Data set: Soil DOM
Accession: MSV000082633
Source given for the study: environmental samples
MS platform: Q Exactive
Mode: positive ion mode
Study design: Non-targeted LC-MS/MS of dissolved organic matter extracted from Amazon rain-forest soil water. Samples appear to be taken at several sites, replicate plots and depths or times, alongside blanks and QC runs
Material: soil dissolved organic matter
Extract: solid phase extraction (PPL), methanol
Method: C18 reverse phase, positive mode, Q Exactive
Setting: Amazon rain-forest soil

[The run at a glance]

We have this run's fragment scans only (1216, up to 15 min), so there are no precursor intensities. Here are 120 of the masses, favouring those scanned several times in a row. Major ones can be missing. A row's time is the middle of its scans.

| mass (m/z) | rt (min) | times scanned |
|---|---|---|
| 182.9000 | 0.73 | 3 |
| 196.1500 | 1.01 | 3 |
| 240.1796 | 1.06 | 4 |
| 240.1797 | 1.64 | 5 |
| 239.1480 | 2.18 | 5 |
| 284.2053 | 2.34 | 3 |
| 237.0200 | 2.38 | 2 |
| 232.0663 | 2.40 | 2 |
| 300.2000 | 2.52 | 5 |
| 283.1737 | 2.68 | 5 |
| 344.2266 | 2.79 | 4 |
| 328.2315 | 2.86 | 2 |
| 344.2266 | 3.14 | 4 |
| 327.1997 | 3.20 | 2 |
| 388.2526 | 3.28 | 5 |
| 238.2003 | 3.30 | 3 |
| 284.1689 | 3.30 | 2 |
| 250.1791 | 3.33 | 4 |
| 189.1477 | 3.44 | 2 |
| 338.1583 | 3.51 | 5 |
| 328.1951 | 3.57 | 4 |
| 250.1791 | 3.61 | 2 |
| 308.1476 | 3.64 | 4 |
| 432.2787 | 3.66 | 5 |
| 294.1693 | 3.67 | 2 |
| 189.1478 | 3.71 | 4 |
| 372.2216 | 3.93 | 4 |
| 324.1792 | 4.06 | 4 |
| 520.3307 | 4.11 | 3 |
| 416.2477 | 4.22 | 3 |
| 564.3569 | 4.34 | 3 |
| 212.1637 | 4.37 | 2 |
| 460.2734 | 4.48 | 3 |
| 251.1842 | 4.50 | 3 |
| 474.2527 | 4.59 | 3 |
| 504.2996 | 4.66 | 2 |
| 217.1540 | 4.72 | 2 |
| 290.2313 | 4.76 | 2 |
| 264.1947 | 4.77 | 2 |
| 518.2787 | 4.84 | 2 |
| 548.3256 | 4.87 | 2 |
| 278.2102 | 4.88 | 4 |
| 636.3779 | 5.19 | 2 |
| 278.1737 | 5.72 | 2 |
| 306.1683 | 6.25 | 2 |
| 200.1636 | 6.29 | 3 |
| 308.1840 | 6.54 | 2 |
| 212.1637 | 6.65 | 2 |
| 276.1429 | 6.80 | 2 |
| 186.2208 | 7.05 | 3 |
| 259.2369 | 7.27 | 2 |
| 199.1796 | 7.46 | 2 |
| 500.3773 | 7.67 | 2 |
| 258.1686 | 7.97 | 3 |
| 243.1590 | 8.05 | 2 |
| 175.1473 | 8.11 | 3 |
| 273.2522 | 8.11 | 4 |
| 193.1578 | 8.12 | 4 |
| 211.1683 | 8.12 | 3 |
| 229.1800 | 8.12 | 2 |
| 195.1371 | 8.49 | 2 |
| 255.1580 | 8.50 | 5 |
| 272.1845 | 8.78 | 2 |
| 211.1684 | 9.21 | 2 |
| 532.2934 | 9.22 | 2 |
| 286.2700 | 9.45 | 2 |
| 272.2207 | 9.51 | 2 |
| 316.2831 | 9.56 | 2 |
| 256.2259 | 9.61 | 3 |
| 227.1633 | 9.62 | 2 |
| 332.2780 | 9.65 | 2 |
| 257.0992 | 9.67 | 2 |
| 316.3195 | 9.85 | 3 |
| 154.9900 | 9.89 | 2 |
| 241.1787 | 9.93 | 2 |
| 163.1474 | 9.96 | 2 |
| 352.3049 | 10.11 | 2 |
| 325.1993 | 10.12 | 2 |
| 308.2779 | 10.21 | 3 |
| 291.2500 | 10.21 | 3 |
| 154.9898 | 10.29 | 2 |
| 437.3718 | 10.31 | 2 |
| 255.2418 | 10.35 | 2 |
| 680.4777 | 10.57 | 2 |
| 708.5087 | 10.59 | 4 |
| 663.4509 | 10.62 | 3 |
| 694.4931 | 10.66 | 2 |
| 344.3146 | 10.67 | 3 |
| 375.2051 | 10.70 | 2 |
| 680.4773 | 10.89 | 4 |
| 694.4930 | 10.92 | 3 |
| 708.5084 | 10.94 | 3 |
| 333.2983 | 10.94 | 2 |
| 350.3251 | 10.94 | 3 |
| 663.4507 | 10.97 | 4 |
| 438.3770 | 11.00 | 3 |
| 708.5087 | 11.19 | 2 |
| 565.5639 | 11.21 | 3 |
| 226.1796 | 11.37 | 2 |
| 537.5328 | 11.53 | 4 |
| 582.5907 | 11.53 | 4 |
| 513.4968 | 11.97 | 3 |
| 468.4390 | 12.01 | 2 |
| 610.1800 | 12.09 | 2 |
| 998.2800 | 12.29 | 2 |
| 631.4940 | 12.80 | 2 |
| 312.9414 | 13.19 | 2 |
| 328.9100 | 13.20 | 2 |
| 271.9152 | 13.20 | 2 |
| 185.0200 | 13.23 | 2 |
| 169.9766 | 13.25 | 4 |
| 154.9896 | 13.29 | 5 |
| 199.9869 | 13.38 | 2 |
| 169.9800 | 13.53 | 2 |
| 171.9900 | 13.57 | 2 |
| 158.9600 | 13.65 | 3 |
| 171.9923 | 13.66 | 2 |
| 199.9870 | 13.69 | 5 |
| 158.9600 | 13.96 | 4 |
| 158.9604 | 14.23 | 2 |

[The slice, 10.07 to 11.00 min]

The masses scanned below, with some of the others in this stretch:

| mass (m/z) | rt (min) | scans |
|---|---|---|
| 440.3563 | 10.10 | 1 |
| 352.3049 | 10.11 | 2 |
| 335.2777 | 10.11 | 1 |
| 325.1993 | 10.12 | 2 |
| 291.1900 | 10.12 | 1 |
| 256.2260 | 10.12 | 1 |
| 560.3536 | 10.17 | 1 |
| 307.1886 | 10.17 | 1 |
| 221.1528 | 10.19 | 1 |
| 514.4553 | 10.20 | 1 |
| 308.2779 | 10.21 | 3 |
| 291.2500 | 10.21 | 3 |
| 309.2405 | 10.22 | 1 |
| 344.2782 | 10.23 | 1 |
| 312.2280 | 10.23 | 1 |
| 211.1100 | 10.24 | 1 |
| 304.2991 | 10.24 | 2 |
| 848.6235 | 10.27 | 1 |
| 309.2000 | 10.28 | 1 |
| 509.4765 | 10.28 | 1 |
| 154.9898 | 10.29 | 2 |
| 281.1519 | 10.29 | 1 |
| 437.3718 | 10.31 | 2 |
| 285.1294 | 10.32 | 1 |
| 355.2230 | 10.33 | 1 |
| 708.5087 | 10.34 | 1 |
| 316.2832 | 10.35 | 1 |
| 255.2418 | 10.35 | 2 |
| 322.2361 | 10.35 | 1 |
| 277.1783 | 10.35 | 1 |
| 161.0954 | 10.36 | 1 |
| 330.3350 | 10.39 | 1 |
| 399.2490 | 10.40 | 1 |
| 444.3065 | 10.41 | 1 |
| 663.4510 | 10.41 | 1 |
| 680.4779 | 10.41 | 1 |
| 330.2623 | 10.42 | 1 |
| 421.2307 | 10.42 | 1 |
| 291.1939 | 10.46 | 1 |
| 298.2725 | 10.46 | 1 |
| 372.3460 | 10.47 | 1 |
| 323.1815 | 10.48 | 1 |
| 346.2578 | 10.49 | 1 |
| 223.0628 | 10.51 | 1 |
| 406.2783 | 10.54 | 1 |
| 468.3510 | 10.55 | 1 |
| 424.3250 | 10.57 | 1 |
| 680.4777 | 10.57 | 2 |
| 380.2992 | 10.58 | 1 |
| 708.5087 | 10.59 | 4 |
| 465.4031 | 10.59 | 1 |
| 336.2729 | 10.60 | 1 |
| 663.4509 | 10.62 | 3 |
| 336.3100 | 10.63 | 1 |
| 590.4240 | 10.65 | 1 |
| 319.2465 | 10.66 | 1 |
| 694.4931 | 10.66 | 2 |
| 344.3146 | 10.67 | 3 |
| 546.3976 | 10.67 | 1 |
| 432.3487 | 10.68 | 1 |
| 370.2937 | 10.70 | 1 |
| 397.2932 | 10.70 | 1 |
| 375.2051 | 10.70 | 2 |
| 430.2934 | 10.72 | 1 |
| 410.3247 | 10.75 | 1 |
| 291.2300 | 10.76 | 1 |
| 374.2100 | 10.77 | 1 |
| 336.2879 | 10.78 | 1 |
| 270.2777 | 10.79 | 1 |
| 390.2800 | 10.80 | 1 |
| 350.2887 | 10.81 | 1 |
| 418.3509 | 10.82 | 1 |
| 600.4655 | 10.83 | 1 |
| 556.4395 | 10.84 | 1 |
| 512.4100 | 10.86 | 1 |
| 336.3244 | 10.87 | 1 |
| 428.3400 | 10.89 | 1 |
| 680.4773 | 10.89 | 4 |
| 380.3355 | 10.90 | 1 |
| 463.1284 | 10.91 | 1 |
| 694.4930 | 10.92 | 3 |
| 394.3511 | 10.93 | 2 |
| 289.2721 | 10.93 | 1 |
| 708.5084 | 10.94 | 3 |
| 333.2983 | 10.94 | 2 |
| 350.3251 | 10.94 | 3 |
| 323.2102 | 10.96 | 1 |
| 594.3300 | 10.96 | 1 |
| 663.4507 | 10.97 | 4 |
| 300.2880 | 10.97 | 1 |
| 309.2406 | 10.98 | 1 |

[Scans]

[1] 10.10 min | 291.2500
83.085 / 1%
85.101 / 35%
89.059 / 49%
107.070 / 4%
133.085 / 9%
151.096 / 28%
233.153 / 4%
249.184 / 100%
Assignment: Small ions: 89.059 C4H9O2+, 85.101 C6H13+.

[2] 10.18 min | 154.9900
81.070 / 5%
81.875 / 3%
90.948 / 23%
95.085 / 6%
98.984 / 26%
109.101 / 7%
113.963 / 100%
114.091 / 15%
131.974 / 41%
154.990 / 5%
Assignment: Likely inorganic or metal-containing ion.

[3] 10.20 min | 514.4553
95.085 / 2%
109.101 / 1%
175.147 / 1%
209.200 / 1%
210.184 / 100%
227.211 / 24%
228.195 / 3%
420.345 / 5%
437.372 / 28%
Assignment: Formula candidates: C29H60N3O4+ 0.29.

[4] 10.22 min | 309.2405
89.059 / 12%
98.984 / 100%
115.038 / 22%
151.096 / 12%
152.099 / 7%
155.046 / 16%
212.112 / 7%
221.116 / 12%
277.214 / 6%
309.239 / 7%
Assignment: Small ions: 115.038 C5H7O3+, 89.059 C4H9O2+.

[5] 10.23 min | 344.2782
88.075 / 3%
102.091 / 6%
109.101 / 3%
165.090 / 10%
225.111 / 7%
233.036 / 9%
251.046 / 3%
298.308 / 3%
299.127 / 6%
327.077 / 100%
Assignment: Ion formula probably C19H38NO4+. Some main peaks are unassigned, so the spectrum may be mixed.

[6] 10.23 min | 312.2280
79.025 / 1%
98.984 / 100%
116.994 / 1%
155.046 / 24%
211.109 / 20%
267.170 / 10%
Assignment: Neutral losses: C2H7N to 267.170. Ion C14H35NO4P+, likely [M+NH4]+ of C14H31O4P; structure open. Likely class: Organic phosphoric acids and derivatives.
Ranked candidates for C14H31O4P [M+NH4]+: dibutyl hexyl phosphate, CCCCCCOP(=O)(OCCCC)OCCCC (11%) | butyl ethyl octyl phosphate, CCCCCCCCOP(=O)(OCC)OCCCC (4%) | other (85%)

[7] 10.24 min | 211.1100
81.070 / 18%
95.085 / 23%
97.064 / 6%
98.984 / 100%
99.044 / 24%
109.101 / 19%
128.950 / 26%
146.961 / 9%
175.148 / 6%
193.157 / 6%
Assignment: Small ions: 109.101 C8H13+, 97.064 C6H9O+, 95.085 C7H11+, 81.070 C6H9+.

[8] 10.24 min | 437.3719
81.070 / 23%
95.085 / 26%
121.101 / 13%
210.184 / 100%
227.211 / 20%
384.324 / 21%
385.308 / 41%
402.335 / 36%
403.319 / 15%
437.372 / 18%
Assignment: Neutral losses: H2O + NH3 to 402.335. Ion formula probably C26H49N2O3+. A better scan would help confirm this.

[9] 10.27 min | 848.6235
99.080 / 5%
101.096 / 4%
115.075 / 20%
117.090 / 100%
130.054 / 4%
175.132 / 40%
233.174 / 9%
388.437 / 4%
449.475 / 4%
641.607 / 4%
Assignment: Likely CC(O)COC(C)COC(C)COC(C)COC(C)COC(C)COC(C)COC(C)COC(C)COC(C)COC(C)COC(C)COC(C)COC(C)CO (C42H86O15, [M+NH4]+). Likely class: Organooxygen compounds.
Ranked candidates for C42H86O15 [M+NH4]+: CC(O)COC(C)COC(C)COC(C)COC(C)COC(C)COC(C)COC(C)COC(C)COC(C)COC(C)COC(C)COC(C)COC(C)CO (77%) | other (23%)

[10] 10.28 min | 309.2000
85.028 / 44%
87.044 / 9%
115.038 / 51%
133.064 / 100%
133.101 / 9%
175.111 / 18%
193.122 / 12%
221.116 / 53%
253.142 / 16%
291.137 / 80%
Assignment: Small ions: 133.101 C10H13+, 87.044 C4H7O2+, 85.028 C4H5O2+.

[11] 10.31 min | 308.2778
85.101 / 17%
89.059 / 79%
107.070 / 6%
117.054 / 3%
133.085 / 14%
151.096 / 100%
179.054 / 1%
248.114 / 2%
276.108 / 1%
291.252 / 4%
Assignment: Tentatively 2-[2-(2-decoxyethoxy)ethoxy]ethanol, CCCCCCCCCCOCCOCCOCCO or a related isomer (C16H34O4, [M+NH4]+). Likely class: Organooxygen compounds.

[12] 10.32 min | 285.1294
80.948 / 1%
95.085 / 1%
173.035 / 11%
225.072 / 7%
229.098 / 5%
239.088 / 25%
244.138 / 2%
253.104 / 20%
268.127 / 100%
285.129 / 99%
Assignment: Neutral losses: CH4O to 253.104, C2H6O to 239.088. Ion C18H21OS+, likely [M+H]+ of C18H20OS; structure open.

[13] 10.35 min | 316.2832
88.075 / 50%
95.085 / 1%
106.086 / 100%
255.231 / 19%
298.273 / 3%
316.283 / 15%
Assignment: [M+H]+ of C18H37NO3; probably N,N-bis(2-hydroxyethyl)tetradecanamide, CCCCCCCCCCCCCC(=O)N(CCO)CCO or a near isomer. Likely class: Fatty Acyls.

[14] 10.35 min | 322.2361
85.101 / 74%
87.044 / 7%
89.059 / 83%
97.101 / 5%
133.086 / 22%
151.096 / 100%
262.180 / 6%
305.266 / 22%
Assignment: Ion formula probably C19H32NO3+.

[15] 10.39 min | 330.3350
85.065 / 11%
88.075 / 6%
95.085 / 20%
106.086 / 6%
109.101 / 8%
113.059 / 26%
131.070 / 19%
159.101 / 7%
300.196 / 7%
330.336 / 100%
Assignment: The ion is C20H44NO2+.

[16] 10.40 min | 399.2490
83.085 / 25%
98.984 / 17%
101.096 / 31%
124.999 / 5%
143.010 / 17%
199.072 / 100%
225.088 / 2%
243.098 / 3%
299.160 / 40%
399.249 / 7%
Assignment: Tri(butoxyethyl)phosphate, C18H39O7P, [M+H]+, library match (level 2). SMILES C(CCC)OCCOP(=O)(OCCOCCCC)OCCOCCCC No standard was run, so an isomer is possible. Belongs to Organic acids and derivatives / Organic phosphoric acids and derivatives.

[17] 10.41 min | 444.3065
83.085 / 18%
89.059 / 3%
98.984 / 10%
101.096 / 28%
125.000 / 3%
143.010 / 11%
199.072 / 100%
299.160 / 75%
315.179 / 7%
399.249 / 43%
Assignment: Neutral losses: C2H7N to 399.249. Ion C20H47NO7P+, likely [M+NH4]+ of C20H43O7P; structure open.
Ranked candidates for C20H43O7P [M+NH4]+: CCCCCCOCCOP(=O)(OCCOCCCC)OCCOCCCC (in silico) (10%) | other (90%)

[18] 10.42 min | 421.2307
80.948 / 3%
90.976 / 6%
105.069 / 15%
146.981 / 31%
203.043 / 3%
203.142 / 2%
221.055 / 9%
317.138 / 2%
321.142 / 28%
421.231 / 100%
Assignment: Comes out with scan 16, and the two masses fit one molecule, C18H39O7P, as [M+H]+ there and [M+Na]+ here. [M+Na]+ of C18H39O7P; best candidate, uncertain: Tri(butoxyethyl)phosphate, CCCCOCCOP(=O)(OCCOCCCC)OCCOCCCC. Likely class: Organic phosphoric acids and derivatives.
Ranked candidates for C18H39O7P [M+Na]+: Tri(butoxyethyl)phosphate, CCCCOCCOP(=O)(OCCOCCCC)OCCOCCCC (64%) | other (36%)

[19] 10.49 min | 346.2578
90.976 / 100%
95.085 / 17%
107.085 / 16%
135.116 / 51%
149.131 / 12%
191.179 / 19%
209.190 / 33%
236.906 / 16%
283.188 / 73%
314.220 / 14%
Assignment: Small ions: 135.116 C10H15+, 107.085 C8H11+, 95.085 C7H11+.

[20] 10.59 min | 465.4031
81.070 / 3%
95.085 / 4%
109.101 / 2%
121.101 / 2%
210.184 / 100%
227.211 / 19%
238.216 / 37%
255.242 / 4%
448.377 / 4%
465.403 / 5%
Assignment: Ion formula probably C28H53N2O3+.

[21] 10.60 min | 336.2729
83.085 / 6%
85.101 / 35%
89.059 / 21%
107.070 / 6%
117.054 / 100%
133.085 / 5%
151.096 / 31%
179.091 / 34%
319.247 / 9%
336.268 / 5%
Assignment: Ion C17H38NO5+, likely [M+NH4]+ of C17H34O5; structure open.
Ranked candidates for C17H34O5 [M+NH4]+: methyl 2-[2-(2-decoxyethoxy)ethoxy]acetate, CCCCCCCCCCOCCOCCOCC(=O)OC (22%) | other (78%)

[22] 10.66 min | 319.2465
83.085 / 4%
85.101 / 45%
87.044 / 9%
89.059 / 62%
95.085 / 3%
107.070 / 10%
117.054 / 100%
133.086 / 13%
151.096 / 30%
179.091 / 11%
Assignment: Appears at about the same time as scan 21, and together they fit one molecule, C17H34O5, as [M+NH4]+ there and [M+H]+ here. So this ion is probably C17H35O5+.
Ranked candidates for C17H34O5 [M+H]+: methyl 2-[2-(2-decoxyethoxy)ethoxy]acetate, CCCCCCCCCCOCCOCCOCC(=O)OC (17%) | other (83%)

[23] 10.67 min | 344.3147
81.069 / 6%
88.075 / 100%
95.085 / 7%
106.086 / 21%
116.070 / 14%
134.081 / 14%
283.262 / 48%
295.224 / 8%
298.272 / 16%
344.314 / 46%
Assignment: Ion C20H42NO3+, likely [M+H]+ of C20H41NO3; structure open. Likely class: Fatty Acyls.
Ranked candidates for C20H41NO3 [M+H]+: N,N-bis(2-hydroxyethyl)hexadecanamide, CCCCCCCCCCCCCCCC(=O)N(CCO)CCO (45%) | 2-(2-hydroxyethylamino)ethyl hexadecanoate, CCCCCCCCCCCCCCCC(=O)OCCNCCO (in silico) (5%) | other (50%)

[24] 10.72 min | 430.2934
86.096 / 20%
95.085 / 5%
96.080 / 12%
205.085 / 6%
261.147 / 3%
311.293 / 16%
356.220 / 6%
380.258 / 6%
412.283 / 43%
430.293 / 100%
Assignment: The ion is C26H40NO4+.

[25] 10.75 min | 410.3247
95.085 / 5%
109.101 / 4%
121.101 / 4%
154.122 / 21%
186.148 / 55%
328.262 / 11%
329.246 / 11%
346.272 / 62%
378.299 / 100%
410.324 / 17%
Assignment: Ion C24H44NO4+, likely [M+H]+ of C24H43NO4; structure open.

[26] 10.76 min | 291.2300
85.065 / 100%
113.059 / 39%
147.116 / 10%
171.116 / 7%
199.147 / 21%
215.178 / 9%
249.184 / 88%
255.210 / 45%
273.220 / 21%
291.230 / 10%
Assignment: The ion is C19H31O2+.

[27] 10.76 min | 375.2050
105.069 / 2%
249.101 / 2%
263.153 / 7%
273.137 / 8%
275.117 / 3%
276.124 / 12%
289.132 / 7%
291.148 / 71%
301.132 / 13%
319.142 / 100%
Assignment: Ion C24H27N2O2+, likely [M+H]+ of C24H26N2O2; structure open.

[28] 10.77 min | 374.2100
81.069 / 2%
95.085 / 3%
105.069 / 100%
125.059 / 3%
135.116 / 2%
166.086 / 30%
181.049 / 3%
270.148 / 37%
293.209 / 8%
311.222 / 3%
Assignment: Ion C25H28NO2+, likely [M+H]+ of C25H27NO2; structure open.

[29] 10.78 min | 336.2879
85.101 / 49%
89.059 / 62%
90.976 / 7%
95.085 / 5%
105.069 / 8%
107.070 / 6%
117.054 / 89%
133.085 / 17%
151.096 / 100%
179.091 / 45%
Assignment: Ion formula probably C21H38NO2+. Some main peaks are unassigned, so the spectrum may be mixed.

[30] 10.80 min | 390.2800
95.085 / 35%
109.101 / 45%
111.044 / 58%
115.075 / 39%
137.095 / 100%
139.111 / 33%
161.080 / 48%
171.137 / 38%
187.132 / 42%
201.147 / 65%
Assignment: Small ions: 161.080 C7H13O4+, 137.095 C9H13O+, 115.075 C6H11O2+, 111.044 C6H7O2+, 109.101 C8H13+.

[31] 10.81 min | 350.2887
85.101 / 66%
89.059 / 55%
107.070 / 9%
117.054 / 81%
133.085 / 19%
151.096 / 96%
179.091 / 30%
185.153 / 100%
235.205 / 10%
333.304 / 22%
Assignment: Ion C18H40NO5+, likely [M+NH4]+ of C18H36O5; structure open.
Ranked candidates for C18H36O5 [M+NH4]+: CCCCCCCCCCCOCCOCCOCC(=O)OC (in silico) (8%) | CCCCCCCCCCCOCCOCCOCCOC=O (in silico) (4%) | other (88%)

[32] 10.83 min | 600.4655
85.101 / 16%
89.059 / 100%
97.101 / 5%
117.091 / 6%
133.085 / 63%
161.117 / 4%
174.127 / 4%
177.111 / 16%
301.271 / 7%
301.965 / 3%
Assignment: Level 2: Polidocanol | C30H62O10 | [M+NH4]+ | CCCCCCCCCCCCOCCOCCOCCOCCOCCOCCOCCOCCOCCO The spectrum does not place double bonds or branches.

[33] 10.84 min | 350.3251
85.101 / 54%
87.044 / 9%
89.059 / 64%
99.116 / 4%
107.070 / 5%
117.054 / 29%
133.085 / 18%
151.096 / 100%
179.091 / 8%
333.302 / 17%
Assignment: Ion C19H44NO4+, likely [M+NH4]+ of C19H40O4; structure open. Likely class: Organooxygen compounds.
Ranked candidates for C19H40O4 [M+NH4]+: 2-[2-(2-tridecoxyethoxy)ethoxy]ethanol, CCCCCCCCCCCCCOCCOCCOCCO (48%) | other (52%)

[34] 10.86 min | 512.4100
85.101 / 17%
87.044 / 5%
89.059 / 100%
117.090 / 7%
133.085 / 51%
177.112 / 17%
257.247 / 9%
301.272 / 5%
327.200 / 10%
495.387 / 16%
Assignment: Level 4: C33H50O3 | [M+NH4]+.

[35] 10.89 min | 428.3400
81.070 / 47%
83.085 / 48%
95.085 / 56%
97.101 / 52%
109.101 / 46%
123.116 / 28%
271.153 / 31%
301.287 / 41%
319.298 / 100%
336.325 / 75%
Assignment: Small ions: 109.101 C8H13+, 97.101 C7H13+, 95.085 C7H11+, 83.085 C6H11+, 81.070 C6H9+.

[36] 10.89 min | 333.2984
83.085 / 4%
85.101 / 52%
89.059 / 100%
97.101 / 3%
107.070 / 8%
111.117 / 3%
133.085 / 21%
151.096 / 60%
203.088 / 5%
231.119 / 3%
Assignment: Comes out with scan 33, and the two masses fit one molecule, C19H40O4, as [M+NH4]+ there and [M+H]+ here. That would make the ion C19H41O4+.

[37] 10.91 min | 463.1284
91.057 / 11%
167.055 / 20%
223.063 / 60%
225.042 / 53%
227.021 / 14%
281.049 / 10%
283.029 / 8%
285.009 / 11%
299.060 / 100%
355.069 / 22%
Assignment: [M+H-2H2O]+ of C23H25F3N2O5S; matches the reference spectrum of CC1CN(c2ccc(OC(F)(F)F)cc2)CC(C)N1S(=O)(=O)c1cccc2c1CC(C(=O)O)C2.

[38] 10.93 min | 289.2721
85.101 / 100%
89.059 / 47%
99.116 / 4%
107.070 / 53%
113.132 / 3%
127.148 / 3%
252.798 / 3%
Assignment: Ion C17H37O3+, likely [M+H]+ of C17H36O3; structure open.

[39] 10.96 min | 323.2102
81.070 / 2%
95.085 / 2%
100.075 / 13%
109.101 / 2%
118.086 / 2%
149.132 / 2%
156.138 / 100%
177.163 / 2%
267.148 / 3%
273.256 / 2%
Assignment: Ion formula probably C21H27N2O+.

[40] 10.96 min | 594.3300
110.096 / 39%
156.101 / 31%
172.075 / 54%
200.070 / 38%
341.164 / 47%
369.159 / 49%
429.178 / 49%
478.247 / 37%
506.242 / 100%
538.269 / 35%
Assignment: Neutral losses: C4H8 to 538.269. Small ions: 156.101 C8H14NO2+, 110.096 C7H12N+. Formula candidates: C37H44N3O4+ 0.22.

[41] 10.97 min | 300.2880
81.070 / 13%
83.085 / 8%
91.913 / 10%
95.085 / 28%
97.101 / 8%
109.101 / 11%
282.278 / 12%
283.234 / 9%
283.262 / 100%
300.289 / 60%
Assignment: The ion is C18H38NO2+. Possibly formed in the source.

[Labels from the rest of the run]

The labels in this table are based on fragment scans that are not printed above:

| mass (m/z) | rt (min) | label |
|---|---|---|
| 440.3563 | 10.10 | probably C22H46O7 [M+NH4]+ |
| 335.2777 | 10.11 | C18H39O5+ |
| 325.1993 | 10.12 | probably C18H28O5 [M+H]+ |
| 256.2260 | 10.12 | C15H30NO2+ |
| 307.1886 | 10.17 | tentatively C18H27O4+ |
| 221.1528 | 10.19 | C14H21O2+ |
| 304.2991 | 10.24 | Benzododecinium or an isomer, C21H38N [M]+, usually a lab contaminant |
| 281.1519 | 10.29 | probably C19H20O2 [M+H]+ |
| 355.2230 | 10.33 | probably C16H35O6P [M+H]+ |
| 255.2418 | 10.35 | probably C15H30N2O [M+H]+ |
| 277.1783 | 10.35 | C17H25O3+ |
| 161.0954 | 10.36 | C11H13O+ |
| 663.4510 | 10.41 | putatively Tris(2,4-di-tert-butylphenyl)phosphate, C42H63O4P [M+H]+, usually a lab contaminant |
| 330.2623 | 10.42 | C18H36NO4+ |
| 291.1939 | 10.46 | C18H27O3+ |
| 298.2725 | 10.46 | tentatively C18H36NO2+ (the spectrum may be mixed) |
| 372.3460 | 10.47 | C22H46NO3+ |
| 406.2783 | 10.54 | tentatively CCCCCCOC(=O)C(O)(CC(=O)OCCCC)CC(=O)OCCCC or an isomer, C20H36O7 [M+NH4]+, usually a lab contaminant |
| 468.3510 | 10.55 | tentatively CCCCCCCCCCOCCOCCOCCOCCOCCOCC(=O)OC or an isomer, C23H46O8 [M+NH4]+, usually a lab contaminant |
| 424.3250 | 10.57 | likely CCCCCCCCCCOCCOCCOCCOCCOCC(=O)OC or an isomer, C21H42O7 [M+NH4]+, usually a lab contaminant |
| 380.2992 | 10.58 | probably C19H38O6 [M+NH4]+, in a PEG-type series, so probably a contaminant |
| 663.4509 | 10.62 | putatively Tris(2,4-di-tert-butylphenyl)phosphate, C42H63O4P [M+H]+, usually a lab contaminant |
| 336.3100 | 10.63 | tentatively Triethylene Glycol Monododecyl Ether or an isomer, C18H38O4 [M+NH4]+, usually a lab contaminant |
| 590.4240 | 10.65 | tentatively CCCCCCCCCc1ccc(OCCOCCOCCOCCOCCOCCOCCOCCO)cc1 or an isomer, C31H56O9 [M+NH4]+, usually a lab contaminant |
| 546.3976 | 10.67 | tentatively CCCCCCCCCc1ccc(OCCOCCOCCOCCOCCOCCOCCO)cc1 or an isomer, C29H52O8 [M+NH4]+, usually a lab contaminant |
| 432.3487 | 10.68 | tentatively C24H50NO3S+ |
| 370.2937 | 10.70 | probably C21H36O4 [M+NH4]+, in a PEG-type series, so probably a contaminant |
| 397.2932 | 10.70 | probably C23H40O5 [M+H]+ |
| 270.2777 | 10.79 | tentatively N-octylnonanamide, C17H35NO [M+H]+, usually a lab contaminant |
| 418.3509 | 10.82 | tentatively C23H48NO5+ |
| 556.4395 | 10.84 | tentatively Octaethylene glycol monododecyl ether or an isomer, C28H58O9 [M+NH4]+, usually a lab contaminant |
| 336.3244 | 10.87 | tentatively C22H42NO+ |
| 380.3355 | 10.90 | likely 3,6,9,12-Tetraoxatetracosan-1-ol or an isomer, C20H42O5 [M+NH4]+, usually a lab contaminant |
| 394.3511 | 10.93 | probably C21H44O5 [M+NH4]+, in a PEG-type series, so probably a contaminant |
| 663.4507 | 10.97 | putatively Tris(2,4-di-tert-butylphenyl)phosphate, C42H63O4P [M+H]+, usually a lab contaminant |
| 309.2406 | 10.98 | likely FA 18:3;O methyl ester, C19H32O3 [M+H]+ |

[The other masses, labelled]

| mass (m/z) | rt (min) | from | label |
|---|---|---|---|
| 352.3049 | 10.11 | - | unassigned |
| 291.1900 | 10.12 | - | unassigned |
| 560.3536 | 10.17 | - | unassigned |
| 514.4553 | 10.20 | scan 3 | unassigned |
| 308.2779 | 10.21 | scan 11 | tentatively 2-[2-(2-decoxyethoxy)ethoxy]ethanol or an isomer, C16H34O4 [M+NH4]+, usually a lab contaminant |
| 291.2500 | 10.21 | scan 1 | unassigned |
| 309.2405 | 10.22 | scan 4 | unassigned |
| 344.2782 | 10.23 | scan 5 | tentatively C19H38NO4+ (the spectrum may be mixed) |
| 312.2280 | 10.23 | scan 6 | probably C14H31O4P [M+NH4]+ |
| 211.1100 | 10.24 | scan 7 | unassigned |
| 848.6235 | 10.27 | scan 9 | likely CC(O)COC(C)COC(C)COC(C)COC(C)COC(C)COC(C)COC(C)COC(C)COC(C)COC(C)COC(C)COC(C)COC(C)CO, C42H86O15 [M+NH4]+, usually a lab contaminant |
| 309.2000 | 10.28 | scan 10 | unassigned |
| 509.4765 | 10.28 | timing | probably [2M+H]+ of the molecule that gives 255.2418 (C15H30N2O) |
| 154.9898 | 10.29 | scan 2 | probably an inorganic or metal-containing ion |
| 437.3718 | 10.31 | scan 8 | tentatively C26H49N2O3+ |
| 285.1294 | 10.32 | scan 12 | probably C18H20OS [M+H]+ |
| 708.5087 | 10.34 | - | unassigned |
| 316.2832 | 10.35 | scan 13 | likely N,N-bis(2-hydroxyethyl)tetradecanamide or an isomer, C18H37NO3 [M+H]+, usually a lab contaminant |
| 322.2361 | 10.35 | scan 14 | tentatively C19H32NO3+ |
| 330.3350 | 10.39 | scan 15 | probably C20H44NO2+ |
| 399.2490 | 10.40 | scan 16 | putatively Tri(butoxyethyl)phosphate, C18H39O7P [M+H]+, usually a lab contaminant |
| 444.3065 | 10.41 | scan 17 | probably C20H43O7P [M+NH4]+ |
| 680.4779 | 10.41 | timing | probably [M+NH4]+ of the molecule that gives 663.4510 (putatively Tris(2,4-di-tert-butylphenyl)phosphate), usually a lab contaminant |
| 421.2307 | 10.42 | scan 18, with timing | probably [M+Na]+ of the molecule that gives 399.2490 (putatively Tri(butoxyethyl)phosphate), usually a lab contaminant |
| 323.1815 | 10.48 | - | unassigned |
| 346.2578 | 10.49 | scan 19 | unassigned |
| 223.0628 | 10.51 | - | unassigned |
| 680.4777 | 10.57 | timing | probably [M+NH4]+ of the molecule that gives 663.4509 (putatively Tris(2,4-di-tert-butylphenyl)phosphate), usually a lab contaminant |
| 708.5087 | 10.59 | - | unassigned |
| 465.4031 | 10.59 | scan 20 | tentatively C28H53N2O3+ |
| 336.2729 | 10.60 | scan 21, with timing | probably [M+NH4]+ of the molecule that gives 319.2465 (C17H34O5) |
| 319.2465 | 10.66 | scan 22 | probably C17H34O5 [M+H]+ |
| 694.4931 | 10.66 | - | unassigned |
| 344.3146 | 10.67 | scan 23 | probably C20H41NO3 [M+H]+ |
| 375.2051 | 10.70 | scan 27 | probably C24H26N2O2 [M+H]+ |
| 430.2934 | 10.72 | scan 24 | C26H40NO4+ |
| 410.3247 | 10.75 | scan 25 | probably C24H43NO4 [M+H]+ |
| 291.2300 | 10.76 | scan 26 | C19H31O2+ |
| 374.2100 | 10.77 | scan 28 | probably C25H27NO2 [M+H]+ |
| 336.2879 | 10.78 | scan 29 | tentatively C21H38NO2+ (the spectrum may be mixed) |
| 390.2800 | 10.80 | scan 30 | unassigned |
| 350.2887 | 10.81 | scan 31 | probably C18H36O5 [M+NH4]+ |
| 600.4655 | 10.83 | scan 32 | putatively Polidocanol or an isomer, C30H62O10 [M+NH4]+, usually a lab contaminant |
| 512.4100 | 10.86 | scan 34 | probably C33H50O3 [M+NH4]+ |
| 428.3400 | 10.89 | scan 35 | unassigned |
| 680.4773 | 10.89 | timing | probably [M+NH4]+ of the molecule that gives 663.4507 (putatively Tris(2,4-di-tert-butylphenyl)phosphate), usually a lab contaminant |
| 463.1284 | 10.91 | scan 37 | putatively CC1CN(c2ccc(OC(F)(F)F)cc2)CC(C)N1S(=O)(=O)c1cccc2c1CC(C(=O)O)C2, C23H25F3N2O5S [M+H-2H2O]+ |
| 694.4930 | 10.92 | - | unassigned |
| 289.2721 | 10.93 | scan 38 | probably C17H36O3 [M+H]+ |
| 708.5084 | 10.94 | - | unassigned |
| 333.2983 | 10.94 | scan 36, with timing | probably [M+H]+ of the molecule that gives 350.3251 (C19H40O4), in a PEG-type series, so probably a contaminant |
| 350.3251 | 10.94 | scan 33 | probably C19H40O4 [M+NH4]+, in a PEG-type series, so probably a contaminant |
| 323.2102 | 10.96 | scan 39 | tentatively C21H27N2O+ |
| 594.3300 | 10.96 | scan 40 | unassigned |
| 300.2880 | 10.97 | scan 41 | C18H38NO2+ |

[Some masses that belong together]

- At 10.35 min, 2 masses probably come from one molecule, C15H30N2O: 255.2418 [M+H]+ and 509.4765 [2M+H]+.
- At 10.40 min, 2 masses probably come from one molecule, putatively Tri(butoxyethyl)phosphate (C18H39O7P), usually a lab contaminant: 399.2490 [M+H]+ and 421.2307 [M+Na]+.
- At 10.41 min, 2 masses probably come from one molecule, putatively Tris(2,4-di-tert-butylphenyl)phosphate (C42H63O4P), usually a lab contaminant: 663.4510 [M+H]+ and 680.4779 [M+NH4]+.
- At 10.62 min, 2 masses probably come from one molecule, putatively Tris(2,4-di-tert-butylphenyl)phosphate (C42H63O4P), usually a lab contaminant: 663.4509 [M+H]+ and 680.4777 [M+NH4]+.
- At 10.66 min, 2 masses probably come from one molecule, C17H34O5: 319.2465 [M+H]+ and 336.2729 [M+NH4]+.
- At 10.94 min, 2 masses probably come from one molecule, C19H40O4, in a PEG-type series, so probably a contaminant: 350.3251 [M+NH4]+ and 333.2983 [M+H]+.
- At 10.97 min, 2 masses probably come from one molecule, putatively Tris(2,4-di-tert-butylphenyl)phosphate (C42H63O4P), usually a lab contaminant: 663.4507 [M+H]+ and 680.4773 [M+NH4]+.